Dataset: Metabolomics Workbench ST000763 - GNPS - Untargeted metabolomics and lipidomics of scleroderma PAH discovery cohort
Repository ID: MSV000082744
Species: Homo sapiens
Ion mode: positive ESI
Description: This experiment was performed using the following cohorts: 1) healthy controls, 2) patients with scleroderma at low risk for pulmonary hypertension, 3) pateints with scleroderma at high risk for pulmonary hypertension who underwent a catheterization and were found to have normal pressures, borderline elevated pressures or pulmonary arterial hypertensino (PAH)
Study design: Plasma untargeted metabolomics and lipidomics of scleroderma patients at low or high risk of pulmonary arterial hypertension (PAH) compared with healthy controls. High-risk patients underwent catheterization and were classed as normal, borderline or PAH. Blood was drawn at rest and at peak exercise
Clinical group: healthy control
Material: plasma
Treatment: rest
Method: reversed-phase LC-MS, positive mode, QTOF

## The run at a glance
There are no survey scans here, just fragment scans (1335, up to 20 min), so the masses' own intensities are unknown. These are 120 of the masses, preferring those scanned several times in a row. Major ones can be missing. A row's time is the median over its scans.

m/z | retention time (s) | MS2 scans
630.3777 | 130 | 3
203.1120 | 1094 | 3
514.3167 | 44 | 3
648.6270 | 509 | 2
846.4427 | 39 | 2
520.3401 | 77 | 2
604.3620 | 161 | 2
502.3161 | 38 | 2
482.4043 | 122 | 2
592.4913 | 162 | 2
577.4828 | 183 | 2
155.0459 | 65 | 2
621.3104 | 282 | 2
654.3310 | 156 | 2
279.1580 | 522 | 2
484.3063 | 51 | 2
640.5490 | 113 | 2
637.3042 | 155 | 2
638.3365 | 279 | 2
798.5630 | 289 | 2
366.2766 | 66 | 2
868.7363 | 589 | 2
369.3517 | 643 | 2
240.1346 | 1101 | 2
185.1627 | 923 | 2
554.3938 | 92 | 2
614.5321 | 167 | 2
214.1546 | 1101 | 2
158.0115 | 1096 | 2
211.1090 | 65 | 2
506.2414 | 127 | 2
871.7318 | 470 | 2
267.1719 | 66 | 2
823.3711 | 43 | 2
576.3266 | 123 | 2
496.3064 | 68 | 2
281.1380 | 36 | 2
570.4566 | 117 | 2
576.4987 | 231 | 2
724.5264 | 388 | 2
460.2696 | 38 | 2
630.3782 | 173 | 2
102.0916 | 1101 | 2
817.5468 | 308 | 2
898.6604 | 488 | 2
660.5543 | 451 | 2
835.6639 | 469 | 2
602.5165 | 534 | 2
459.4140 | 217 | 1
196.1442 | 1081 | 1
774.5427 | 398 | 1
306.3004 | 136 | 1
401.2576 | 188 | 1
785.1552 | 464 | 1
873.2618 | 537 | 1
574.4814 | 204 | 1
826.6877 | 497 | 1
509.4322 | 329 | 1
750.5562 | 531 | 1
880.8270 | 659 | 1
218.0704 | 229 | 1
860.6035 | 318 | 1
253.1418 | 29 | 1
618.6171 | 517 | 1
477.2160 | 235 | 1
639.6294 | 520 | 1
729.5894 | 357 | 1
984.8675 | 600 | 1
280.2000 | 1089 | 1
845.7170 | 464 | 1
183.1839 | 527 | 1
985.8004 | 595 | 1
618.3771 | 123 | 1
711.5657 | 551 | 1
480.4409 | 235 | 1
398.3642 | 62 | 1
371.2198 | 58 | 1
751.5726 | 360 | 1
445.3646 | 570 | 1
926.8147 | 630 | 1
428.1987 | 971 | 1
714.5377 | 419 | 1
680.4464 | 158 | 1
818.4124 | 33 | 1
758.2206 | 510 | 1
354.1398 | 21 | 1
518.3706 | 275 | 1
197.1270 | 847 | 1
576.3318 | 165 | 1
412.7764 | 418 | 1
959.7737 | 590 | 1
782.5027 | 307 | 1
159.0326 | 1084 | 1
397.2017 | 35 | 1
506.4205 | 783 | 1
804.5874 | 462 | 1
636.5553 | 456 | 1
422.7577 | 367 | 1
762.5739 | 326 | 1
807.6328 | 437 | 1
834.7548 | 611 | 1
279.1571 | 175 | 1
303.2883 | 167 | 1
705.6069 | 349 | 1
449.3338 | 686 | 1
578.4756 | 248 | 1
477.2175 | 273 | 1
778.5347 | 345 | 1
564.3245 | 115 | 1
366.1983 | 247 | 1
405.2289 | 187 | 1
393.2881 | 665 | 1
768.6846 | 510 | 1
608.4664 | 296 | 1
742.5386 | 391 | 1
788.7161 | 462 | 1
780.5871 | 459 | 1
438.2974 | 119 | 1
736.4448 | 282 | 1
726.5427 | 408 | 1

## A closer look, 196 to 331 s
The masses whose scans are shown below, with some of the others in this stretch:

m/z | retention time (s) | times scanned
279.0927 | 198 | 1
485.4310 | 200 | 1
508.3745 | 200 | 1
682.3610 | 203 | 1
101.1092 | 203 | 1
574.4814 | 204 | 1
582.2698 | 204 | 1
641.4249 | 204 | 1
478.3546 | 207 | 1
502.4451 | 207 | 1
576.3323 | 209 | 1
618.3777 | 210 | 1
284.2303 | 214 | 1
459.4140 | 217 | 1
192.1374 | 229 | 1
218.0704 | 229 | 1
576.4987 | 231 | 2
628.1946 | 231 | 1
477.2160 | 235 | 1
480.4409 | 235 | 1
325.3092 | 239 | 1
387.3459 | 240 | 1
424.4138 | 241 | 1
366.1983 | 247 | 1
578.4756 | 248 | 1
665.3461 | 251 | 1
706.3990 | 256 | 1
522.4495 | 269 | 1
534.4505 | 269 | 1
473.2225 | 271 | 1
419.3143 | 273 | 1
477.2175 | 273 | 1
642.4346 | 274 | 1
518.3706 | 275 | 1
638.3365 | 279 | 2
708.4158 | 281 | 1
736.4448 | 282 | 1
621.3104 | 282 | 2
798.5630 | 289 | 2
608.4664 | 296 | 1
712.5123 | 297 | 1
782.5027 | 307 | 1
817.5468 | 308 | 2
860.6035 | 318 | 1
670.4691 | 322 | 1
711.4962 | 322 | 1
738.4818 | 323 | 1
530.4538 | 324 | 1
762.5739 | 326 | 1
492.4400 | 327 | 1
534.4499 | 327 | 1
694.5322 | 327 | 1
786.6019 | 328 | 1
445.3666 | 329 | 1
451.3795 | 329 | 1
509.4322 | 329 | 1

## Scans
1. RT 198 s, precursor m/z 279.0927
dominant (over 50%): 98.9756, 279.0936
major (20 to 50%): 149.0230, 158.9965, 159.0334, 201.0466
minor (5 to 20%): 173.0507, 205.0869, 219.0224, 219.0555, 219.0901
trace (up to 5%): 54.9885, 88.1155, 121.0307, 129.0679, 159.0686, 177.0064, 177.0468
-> Neutral losses: C6H6 to 201.0466. Ion formula C18H16OP+; adduct and structure open. Much of the strong signal is not assigned to this ion.

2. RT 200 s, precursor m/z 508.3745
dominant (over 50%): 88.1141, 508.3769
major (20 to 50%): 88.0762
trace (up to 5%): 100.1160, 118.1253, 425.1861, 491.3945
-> Ion formula probably C28H55KNO4+. This ion alone may not settle the call.

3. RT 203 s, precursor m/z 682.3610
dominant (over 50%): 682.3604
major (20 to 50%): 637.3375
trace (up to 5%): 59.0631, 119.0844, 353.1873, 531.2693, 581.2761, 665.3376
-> Neutral losses: NH3 to 665.3376, CH3NO to 637.3375. Candidate ion formulas, none certain: C42H49N3NaO4+, score 0.09.

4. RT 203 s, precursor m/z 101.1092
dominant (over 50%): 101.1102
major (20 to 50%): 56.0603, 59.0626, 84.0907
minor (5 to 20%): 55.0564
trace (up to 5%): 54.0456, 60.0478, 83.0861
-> Neutral losses: C3H6 to 59.0626.

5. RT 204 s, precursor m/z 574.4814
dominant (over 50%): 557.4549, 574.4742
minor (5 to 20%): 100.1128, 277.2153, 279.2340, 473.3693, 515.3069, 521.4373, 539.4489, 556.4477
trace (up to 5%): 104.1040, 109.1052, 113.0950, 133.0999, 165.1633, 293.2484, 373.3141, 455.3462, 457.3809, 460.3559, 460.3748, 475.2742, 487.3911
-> Neutral losses: NH3 to 557.4549. Small ions: 100.1128 C6H14N+. Candidate ion formulas, none certain: C36H64NO4+, score 0.86.

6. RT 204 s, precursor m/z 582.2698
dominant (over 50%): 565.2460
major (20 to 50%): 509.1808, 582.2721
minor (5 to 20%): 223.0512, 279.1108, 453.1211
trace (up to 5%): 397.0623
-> Neutral losses: NH3 to 565.2460. Ion formula probably C29H46NO7P2+. Estimated probability 0.59.

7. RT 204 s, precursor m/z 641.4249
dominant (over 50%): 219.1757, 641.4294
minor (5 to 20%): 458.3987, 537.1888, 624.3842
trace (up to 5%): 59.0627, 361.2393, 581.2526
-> Candidate ion formulas, none certain: C35H61O10+, score 0.15.

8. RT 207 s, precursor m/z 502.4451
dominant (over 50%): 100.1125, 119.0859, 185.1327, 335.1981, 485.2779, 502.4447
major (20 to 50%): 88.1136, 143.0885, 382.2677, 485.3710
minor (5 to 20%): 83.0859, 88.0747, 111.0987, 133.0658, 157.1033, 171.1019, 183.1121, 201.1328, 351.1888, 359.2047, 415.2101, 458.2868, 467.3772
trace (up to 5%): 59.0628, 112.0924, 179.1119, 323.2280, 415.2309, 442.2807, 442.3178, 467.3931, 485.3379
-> Small ions: 119.0859 C9H11+, 100.1125 C6H14N+, 88.0747 C4H10NO+, 83.0859 C6H11+.

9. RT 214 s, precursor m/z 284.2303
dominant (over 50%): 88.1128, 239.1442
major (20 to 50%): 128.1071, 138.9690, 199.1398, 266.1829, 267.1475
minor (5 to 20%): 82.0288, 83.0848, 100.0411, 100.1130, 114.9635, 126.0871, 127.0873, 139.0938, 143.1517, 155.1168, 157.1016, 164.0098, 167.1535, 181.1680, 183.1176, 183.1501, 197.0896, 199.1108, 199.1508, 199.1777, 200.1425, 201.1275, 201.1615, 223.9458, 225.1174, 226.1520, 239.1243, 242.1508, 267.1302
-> Small ions: 100.1130 C6H14N+, 88.1128 C5H14N+, 83.0848 C6H11+, 82.0288 C4H4NO+.

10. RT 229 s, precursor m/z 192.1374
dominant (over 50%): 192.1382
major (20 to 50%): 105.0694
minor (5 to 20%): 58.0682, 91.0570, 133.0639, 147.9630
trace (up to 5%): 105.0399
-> Neutral losses: C3H9N to 133.0639. Likely (4-acetylphenyl)methyl-trimethylazanium, CC(=O)c1ccc(C[N+](C)(C)C)cc1 (C12H18NO, [M]+). Estimated probability 0.71.
Chance of each structure for C12H18NO [M]+:
  (4-acetylphenyl)methyl-trimethylazanium, CC(=O)c1ccc(C[N+](C)(C)C)cc1 0.71
  none of these 0.29

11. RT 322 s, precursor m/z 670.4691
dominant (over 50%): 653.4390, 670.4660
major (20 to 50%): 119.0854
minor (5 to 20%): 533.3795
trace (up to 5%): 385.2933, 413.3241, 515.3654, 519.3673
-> Likely formula C40H60O7 ([M+NH4]+, ion C40H64NO7+). Estimated probability 0.79.

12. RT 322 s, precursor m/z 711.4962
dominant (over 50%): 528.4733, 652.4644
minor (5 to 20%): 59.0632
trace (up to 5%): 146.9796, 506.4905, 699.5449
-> Ion formula probably C42H67N2O7+. This ion alone may not settle the call.

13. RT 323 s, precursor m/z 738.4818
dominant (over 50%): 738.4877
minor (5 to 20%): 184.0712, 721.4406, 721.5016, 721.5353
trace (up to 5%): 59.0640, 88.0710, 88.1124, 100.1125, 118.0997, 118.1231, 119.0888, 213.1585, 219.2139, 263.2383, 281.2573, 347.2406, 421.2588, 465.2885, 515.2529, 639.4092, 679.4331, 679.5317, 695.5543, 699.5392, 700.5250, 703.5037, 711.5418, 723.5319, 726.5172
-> Small ions: 118.1231 C6H16NO+, 100.1125 C6H14N+, 88.1124 C5H14N+.

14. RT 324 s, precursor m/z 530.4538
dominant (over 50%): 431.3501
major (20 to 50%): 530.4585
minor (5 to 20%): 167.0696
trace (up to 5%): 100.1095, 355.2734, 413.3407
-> Candidate ion formulas, none certain: C34H60NO3+, score 0.29.

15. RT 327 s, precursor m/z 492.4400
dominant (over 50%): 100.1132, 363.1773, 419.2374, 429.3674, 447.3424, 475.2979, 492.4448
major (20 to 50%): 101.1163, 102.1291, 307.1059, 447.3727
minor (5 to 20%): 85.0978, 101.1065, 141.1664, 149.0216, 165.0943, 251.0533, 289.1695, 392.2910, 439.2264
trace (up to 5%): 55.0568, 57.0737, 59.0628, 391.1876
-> Ion formula probably C31H58NO3+. This scan alone may not settle the call.

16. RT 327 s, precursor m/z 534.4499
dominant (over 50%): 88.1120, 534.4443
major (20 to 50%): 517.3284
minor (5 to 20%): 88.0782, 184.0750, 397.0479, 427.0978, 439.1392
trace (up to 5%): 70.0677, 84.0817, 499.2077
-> Small ions: 88.1120 C5H14N+, 84.0817 C5H10N+.

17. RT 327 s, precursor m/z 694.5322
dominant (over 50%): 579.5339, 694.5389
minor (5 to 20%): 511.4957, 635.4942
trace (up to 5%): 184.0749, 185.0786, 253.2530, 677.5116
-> Ion formula C37H77NO8P+; adduct and structure open.

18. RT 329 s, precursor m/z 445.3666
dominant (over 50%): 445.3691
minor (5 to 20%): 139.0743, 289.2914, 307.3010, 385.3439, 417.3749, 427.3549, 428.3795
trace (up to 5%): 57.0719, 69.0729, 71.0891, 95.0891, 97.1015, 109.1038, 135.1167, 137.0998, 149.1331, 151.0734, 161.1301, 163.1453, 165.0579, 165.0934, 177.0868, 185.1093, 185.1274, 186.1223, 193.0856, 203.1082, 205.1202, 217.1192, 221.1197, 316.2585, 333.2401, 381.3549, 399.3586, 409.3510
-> Neutral losses: H2O to 427.3549, C2H4O2 to 385.3439. Ion formula probably C29H49O3+. This scan alone may not settle the call.

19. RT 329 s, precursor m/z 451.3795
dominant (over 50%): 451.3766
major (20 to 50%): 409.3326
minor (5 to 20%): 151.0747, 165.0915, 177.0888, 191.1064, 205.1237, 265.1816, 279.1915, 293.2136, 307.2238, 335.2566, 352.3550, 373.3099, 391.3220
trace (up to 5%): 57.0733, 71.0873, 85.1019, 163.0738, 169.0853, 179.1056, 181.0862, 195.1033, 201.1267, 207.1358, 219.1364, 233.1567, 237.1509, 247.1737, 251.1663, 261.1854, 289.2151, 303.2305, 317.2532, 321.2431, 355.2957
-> Neutral losses: C3H6 to 409.3326. Small ions: 85.1019 C6H13+.

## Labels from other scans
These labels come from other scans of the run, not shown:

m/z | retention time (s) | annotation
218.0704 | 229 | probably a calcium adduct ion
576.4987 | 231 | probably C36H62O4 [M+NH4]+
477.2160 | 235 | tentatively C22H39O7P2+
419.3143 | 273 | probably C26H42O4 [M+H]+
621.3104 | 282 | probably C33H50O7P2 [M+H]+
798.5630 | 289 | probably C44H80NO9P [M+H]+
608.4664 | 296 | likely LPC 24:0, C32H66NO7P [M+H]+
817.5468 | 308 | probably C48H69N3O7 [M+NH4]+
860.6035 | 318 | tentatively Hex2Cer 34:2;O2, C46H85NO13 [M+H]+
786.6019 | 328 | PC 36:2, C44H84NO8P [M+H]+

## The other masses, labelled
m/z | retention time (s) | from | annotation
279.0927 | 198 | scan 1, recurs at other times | probably C18H16OP+ (the spectrum may be mixed) (perhaps background, or a peak's tail)
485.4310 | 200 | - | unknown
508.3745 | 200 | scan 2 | tentatively C28H55KNO4+
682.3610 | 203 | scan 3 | unknown
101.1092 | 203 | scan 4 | unknown
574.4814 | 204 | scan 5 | unknown
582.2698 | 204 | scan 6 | tentatively C29H46NO7P2+
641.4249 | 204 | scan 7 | unknown
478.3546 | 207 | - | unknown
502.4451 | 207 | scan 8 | unknown
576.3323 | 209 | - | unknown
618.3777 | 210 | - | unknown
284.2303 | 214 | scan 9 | unknown
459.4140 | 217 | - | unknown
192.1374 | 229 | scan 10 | likely (4-acetylphenyl)methyl-trimethylazanium, C12H18NO [M]+
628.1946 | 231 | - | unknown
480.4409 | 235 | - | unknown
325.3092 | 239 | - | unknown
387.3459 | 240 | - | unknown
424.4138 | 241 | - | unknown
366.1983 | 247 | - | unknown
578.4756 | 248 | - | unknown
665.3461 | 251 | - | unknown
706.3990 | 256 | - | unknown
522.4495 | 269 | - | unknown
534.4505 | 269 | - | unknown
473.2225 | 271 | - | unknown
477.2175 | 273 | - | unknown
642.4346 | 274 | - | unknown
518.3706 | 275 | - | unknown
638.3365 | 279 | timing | probably [M+NH4]+ of the molecule that gives 621.3104 (C33H50O7P2)
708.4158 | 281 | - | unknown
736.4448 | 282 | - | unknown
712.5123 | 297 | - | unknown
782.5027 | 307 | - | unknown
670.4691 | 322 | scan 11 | probably C40H60O7 [M+NH4]+
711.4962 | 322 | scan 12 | tentatively C42H67N2O7+
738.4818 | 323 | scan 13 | unknown
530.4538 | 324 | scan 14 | unknown
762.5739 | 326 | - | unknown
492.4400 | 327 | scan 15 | tentatively C31H58NO3+
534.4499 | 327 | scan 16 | unknown
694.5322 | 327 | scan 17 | probably C37H77NO8P+
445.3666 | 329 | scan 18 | tentatively C29H49O3+
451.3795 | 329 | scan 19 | unknown
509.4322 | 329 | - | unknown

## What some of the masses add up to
- At 282 s, 2 masses probably come from one molecule, C33H50O7P2: 621.3104 [M+H]+ and 638.3365 [M+NH4]+.